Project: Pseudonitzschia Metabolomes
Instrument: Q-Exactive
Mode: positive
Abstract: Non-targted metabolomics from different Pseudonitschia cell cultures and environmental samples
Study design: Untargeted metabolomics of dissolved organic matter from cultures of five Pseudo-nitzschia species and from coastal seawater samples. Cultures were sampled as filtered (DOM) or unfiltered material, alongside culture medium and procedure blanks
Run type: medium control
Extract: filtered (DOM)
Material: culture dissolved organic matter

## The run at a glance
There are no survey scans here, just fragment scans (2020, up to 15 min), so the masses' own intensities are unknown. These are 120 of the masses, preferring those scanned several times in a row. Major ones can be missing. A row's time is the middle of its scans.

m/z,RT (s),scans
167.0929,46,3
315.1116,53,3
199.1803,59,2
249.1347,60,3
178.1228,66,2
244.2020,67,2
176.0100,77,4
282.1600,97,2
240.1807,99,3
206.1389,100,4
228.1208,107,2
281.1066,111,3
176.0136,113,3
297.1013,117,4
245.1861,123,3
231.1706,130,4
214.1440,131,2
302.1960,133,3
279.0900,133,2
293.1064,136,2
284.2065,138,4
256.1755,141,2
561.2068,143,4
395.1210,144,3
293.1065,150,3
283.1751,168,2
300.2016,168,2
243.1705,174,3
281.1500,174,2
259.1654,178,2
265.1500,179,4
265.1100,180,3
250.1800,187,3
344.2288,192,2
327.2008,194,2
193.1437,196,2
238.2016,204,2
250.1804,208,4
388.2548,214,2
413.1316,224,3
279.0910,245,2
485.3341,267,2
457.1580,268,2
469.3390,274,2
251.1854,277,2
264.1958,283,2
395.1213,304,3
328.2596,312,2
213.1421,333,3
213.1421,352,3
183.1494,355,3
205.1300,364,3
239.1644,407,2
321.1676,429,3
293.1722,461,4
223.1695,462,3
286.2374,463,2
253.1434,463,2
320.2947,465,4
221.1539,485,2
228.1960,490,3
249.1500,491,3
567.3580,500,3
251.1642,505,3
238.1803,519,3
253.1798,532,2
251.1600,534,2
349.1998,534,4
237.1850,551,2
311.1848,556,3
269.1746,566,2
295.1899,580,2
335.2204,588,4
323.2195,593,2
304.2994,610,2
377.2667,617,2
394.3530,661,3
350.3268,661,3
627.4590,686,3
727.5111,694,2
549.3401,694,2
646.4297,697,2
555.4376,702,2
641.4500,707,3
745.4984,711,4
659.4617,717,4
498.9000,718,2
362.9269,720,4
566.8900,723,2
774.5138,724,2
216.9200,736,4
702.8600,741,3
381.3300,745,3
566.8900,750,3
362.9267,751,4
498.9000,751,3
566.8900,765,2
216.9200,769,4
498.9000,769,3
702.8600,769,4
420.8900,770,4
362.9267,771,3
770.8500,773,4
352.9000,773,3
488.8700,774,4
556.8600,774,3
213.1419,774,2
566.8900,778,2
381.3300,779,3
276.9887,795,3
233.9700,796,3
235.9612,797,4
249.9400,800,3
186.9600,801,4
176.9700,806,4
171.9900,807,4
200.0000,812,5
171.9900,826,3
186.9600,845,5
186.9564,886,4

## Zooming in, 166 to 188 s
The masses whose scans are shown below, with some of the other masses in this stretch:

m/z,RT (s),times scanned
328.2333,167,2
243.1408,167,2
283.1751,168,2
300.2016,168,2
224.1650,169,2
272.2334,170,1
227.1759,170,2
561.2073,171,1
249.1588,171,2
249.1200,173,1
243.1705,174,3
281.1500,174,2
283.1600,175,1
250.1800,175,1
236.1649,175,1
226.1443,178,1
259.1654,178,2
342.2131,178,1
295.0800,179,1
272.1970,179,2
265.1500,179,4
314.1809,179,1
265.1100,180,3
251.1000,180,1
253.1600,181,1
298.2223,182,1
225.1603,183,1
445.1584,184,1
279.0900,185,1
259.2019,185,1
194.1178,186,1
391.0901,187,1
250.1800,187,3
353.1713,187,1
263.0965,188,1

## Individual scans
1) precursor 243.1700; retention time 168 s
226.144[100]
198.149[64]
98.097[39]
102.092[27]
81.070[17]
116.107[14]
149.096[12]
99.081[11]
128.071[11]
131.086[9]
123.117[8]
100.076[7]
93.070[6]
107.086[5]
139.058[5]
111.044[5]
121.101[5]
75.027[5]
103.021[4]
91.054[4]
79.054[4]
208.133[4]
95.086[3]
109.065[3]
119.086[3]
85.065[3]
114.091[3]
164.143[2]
The ion is C12H23N2O3+. Estimated probability 1.00.
Annotated peaks: 79.054: C6H7+; 81.070: C6H9+; 91.054: C7H7+; 93.070: C7H9+; 98.097: C6H12N+; 99.081: C6H11O+; 100.076: C5H10NO+; 102.092: C5H12NO+; 107.086: C8H11+; 111.044: C6H7O2+; 116.107: C6H14NO+; 121.101: C9H13+; 123.117: C9H15+; 128.071: C6H10NO2+; 131.086: C10H11+; 149.096: C10H13O+; 198.149: C11H20NO2+; 226.144: C12H20NO3+
Chance of each structure for C12H22N2O3 [M+H]+: NC(=O)CCCCC(=O)NCCCCCC=O (in silico) 11%; other 89%

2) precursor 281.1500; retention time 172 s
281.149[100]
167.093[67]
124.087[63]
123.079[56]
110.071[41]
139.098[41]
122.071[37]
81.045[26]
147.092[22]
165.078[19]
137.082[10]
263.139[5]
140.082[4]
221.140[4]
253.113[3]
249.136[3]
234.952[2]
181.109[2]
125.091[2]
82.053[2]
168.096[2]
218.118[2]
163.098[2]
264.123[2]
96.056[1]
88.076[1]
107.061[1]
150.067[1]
Ion formula probably C14H21N2O4+. A better scan would help confirm this.

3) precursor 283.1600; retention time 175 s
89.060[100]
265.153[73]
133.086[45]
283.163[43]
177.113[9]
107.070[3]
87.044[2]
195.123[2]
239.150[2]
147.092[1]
Unknown.

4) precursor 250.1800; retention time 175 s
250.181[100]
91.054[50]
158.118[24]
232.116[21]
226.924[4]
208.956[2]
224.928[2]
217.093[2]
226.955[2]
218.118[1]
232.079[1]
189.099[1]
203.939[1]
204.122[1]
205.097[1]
Likely formula C15H24NO2 ([M]+, ion C15H24NO2+). A better scan would help confirm this. Estimated probability 0.82.
Annotated peaks: 91.054: C7H7+; 158.118: C8H16NO2+; 250.181: precursor
Chance of each structure: C[N+](C)(CCCCCC(=O)O)Cc1ccccc1 as [M]+ (in silico) 17%; 8-(benzylamino)octanoic acid, O=C(O)CCCCCCCNCc1ccccc1 as [M+H]+ 3%; other 80%

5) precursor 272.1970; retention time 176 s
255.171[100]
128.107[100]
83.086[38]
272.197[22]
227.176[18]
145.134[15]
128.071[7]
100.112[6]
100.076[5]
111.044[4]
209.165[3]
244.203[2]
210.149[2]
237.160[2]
The ion is C13H26N3O3+. Estimated probability 0.96. Class: Carboxylic acids and derivatives.
Annotated peaks: 83.086: C6H11+; 100.076: C5H10NO+; 100.112: C6H14N+; 128.071: C6H10NO2+; 128.107: C7H14NO+; 145.134: C7H17N2O+; 227.176: C12H23N2O2+; 255.171: C13H23N2O3+; 272.197: precursor

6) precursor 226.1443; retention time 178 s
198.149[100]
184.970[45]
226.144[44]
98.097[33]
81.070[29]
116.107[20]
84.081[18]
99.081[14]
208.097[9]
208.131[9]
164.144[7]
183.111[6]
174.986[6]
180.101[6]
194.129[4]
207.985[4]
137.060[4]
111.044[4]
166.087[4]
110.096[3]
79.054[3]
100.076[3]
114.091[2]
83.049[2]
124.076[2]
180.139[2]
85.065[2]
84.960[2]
The ion is C12H20NO3+. Estimated probability 1.00.
Annotated peaks: 81.070: C6H9+; 84.081: C5H10N+; 98.097: C6H12N+; 99.081: C6H11O+; 116.107: C6H14NO+; 137.060: C8H9O2+; 164.144: C11H18N+; 198.149: C11H20NO2+; 226.144: precursor

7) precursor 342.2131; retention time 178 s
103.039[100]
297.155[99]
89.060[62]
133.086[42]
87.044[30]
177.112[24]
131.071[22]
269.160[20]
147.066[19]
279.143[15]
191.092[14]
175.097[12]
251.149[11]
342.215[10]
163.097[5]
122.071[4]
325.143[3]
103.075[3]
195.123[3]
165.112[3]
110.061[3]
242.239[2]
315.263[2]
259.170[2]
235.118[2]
Tentatively CCOC(=O)COCCOCCOCCOCCOCCO or a related isomer (C14H28O8, [M+NH4]+). Estimated probability 0.51.
Annotated peaks: 87.044: C4H7O2+; 89.060: C4H9O2+; 103.039: C4H7O3+; 131.071: C6H11O3+; 133.086: C6H13O3+; 147.066: C6H11O4+; 163.097: C7H15O4+; 175.097: C8H15O4+; 177.112: C8H17O4+; 251.149: C11H23O6+; 269.160: C11H25O7+; 297.155: C12H25O8+; 342.215: precursor
Chance of each structure for C14H28O8 [M+NH4]+: CCOC(=O)COCCOCCOCCOCCOCCO 42%; other 58%

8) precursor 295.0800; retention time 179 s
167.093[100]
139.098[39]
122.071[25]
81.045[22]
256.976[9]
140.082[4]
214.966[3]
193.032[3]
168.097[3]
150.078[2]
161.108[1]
Small ions: 167.093 C7H11N4O+, 139.098 C6H11N4+, 122.071 C6H8N3+, 81.045 C4H5N2+.

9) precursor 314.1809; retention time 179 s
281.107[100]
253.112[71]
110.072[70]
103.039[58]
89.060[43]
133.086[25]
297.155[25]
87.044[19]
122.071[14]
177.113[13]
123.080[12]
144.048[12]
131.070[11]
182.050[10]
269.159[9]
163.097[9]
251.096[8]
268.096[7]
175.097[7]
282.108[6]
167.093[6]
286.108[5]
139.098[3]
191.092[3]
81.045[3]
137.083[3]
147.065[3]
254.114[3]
Likely formula C12H24O8 ([M+NH4]+, ion C12H28NO8+).

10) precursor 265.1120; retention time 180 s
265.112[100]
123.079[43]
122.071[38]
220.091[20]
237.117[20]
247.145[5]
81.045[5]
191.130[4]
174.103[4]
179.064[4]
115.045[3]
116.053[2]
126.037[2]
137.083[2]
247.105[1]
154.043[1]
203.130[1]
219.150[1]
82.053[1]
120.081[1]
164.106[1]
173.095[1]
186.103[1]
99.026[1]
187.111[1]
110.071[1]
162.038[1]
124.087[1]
The ion is C12H17N4OS+. Estimated probability 0.93.
Annotated peaks: 81.045: C4H5N2+; 116.053: C5H10NS+; 122.071: C6H8N3+; 123.079: C6H9N3+•; 126.037: C6H8NS+; 174.103: C10H12N3+; 179.064: C9H11N2S+; 191.130: C10H15N4+; 220.091: C11H14N3S+; 237.117: C11H17N4S+; 265.112: precursor

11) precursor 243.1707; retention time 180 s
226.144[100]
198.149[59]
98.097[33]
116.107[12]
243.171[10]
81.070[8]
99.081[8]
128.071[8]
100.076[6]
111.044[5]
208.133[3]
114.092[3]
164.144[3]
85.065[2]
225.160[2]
The ion is C12H23N2O3+. Estimated probability 1.00.
Annotated peaks: 81.070: C6H9+; 98.097: C6H12N+; 99.081: C6H11O+; 100.076: C5H10NO+; 111.044: C6H7O2+; 116.107: C6H14NO+; 128.071: C6H10NO2+; 198.149: C11H20NO2+; 226.144: C12H20NO3+; 243.171: precursor
Chance of each structure for C12H22N2O3 [M+H]+: NC(=O)CCCCC(=O)NCCCCCC=O (in silico) 11%; other 89%

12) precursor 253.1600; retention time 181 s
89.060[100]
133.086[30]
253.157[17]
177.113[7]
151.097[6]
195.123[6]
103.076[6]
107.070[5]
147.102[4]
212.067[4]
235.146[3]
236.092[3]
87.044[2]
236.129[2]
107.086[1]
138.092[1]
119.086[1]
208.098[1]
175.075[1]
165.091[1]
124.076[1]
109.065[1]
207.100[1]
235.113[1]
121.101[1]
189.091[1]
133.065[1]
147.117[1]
Small ions: 133.086 C6H13O3+, 107.070 C4H11O3+, 103.076 C5H11O2+, 89.060 C4H9O2+. Commonly read as 133.086 (polyethylene glycol unit), 89.060 (polyethylene glycol unit), though other structures fit.

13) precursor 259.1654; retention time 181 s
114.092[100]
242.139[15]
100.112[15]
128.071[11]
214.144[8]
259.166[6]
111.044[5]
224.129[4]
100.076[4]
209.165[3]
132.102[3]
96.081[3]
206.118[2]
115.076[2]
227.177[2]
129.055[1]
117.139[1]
Likely formula C12H22N2O4 ([M+H]+, ion C12H23N2O4+). Estimated probability 0.98. Class: Fatty Acyls.
Annotated peaks: 100.076: C5H10NO+; 100.112: C6H14N+; 111.044: C6H7O2+; 114.092: C6H12NO+; 128.071: C6H10NO2+; 214.144: C11H20NO3+; 224.129: C12H18NO3+; 242.139: C12H20NO4+; 259.166: precursor
Chance of each structure for C12H22N2O4 [M+H]+: NC(=O)CCCCC(=O)NCCCCCC(=O)O (in silico) 11%; other 89%

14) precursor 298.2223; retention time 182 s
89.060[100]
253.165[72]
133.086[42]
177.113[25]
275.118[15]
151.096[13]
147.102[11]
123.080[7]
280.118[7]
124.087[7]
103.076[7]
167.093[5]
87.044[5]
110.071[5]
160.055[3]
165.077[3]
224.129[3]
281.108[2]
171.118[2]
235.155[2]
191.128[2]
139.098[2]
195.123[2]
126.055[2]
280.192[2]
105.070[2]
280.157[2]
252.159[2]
Likely formula C13H28O6 ([M+NH4]+, ion C13H32NO6+). Estimated probability 0.90. Class: Organooxygen compounds.
Annotated peaks: 87.044: C4H7O2+; 89.060: C4H9O2+; 103.076: C5H11O2+; 123.080: C8H11O+; 133.086: C6H13O3+; 147.102: C7H15O3+; 151.096: C6H15O4+; 253.165: C11H25O6+

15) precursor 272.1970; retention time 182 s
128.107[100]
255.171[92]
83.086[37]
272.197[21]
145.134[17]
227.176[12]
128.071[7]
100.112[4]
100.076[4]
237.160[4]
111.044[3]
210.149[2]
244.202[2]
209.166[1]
The ion is C13H26N3O3+. Estimated probability 0.96. Class: Carboxylic acids and derivatives.
Annotated peaks: 83.086: C6H11+; 100.076: C5H10NO+; 100.112: C6H14N+; 128.071: C6H10NO2+; 128.107: C7H14NO+; 145.134: C7H17N2O+; 227.176: C12H23N2O2+; 255.171: C13H23N2O3+; 272.197: precursor

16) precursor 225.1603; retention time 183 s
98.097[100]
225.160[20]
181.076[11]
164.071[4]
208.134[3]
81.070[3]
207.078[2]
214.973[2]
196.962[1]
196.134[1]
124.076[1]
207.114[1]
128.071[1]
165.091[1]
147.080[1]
The ion is C12H21N2O2+. Estimated probability 0.99.
Annotated peaks: 98.097: C6H12N+; 225.160: precursor

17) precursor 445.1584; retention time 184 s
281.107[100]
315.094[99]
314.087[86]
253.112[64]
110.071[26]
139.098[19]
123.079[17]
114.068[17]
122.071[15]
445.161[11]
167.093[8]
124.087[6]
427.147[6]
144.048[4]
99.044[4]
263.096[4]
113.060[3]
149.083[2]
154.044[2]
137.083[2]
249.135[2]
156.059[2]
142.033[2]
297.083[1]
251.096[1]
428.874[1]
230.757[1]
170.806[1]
Ion C19H22FN8O2S+; neutral C19H21FN8O2S, RDBE 13; structure open.
Annotated peaks: 99.044: C5H7O2+; 110.071: C5H8N3+; 122.071: C6H8N3+; 139.098: C6H11N4+; 144.048: C6H10NOS+; 167.093: C7H11N4O+; 253.112: C11H17N4OS+; 263.096: C12H15N4OS+; 281.107: C12H17N4O2S+; 314.087: C15H13FN5S+; 315.094: C15H14FN5S+•; 427.147: C19H20FN8OS+; 445.161: precursor

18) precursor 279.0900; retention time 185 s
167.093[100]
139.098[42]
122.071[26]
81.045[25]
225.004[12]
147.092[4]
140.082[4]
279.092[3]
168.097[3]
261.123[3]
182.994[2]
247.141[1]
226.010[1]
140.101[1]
Small ions: 167.093 C7H11N4O+, 139.098 C6H11N4+, 122.071 C6H8N3+, 81.045 C4H5N2+.

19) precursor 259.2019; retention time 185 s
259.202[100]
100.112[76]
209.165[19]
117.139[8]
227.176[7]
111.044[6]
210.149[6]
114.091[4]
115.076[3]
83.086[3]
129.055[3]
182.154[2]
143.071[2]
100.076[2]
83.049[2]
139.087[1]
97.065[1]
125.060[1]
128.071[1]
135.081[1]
Likely formula C13H26N2O3 ([M+H]+, ion C13H27N2O3+). Estimated probability 0.99.
Annotated peaks: 100.112: C6H14N+; 111.044: C6H7O2+; 114.091: C6H12NO+; 117.139: C6H17N2+; 209.165: C12H21N2O+; 210.149: C12H20NO2+; 227.176: C12H23N2O2+; 259.202: precursor
Chance of each structure for C13H26N2O3 [M+H]+: methyl 6-(6-aminohexylamino)-6-oxohexanoate, COC(=O)CCCCC(=O)NCCCCCCN 45%; 7-(6-aminohexylamino)-7-oxoheptanoic acid, NCCCCCCNC(=O)CCCCCC(=O)O 18%; other 37%

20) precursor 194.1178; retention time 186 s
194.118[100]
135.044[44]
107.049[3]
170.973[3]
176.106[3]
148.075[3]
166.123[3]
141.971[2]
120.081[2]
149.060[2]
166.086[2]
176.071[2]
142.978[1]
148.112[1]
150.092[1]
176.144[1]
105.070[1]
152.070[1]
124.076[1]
The ion is C11H16NO2+. Estimated probability 1.00.
Annotated peaks: 107.049: C7H7O+; 120.081: C8H10N+; 135.044: C8H7O2+; 148.075: C9H10NO+; 149.060: C9H9O2+; 166.086: C9H12NO2+; 166.123: C10H16NO+; 176.106: C11H14NO+; 194.118: precursor

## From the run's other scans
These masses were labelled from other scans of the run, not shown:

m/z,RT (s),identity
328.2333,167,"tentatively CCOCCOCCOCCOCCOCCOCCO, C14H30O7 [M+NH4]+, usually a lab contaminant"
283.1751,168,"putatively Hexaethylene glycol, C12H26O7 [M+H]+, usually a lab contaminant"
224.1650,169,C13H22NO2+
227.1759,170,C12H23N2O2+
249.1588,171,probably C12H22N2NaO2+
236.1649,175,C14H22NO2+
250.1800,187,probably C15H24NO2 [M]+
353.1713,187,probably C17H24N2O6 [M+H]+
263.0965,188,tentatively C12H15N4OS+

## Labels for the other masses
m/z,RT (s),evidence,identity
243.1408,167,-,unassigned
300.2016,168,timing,"probably [M+NH4]+ of the molecule that gives 283.1751 (putatively Hexaethylene glycol), usually a lab contaminant"
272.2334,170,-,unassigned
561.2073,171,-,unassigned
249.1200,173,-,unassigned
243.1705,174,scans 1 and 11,C12H23N2O3+
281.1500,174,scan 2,tentatively C14H21N2O4+
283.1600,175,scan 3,unassigned
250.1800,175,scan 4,probably C15H24NO2 [M]+
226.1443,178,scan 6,C12H20NO3+
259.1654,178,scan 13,probably C12H22N2O4 [M+H]+
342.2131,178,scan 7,"tentatively CCOC(=O)COCCOCCOCCOCCOCCO or an isomer, C14H28O8 [M+NH4]+, usually a lab contaminant"
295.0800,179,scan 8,unassigned
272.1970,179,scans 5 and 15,C13H26N3O3+
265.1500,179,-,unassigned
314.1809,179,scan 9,probably C12H24O8 [M+NH4]+
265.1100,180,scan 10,C12H17N4OS+
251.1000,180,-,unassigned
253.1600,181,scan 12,unassigned
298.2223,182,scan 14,probably C13H28O6 [M+NH4]+
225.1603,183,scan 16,C12H21N2O2+
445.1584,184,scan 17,C19H22FN8O2S+
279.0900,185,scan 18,unassigned
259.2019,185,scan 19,probably C13H26N2O3 [M+H]+
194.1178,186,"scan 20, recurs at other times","C11H16NO2+ (perhaps background, or a peak's tail)"
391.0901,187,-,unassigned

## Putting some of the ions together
- At 168 s, 2 masses probably come from one molecule, putatively Hexaethylene glycol (C12H26O7), usually a lab contaminant: 283.1751 [M+H]+ and 300.2016 [M+NH4]+.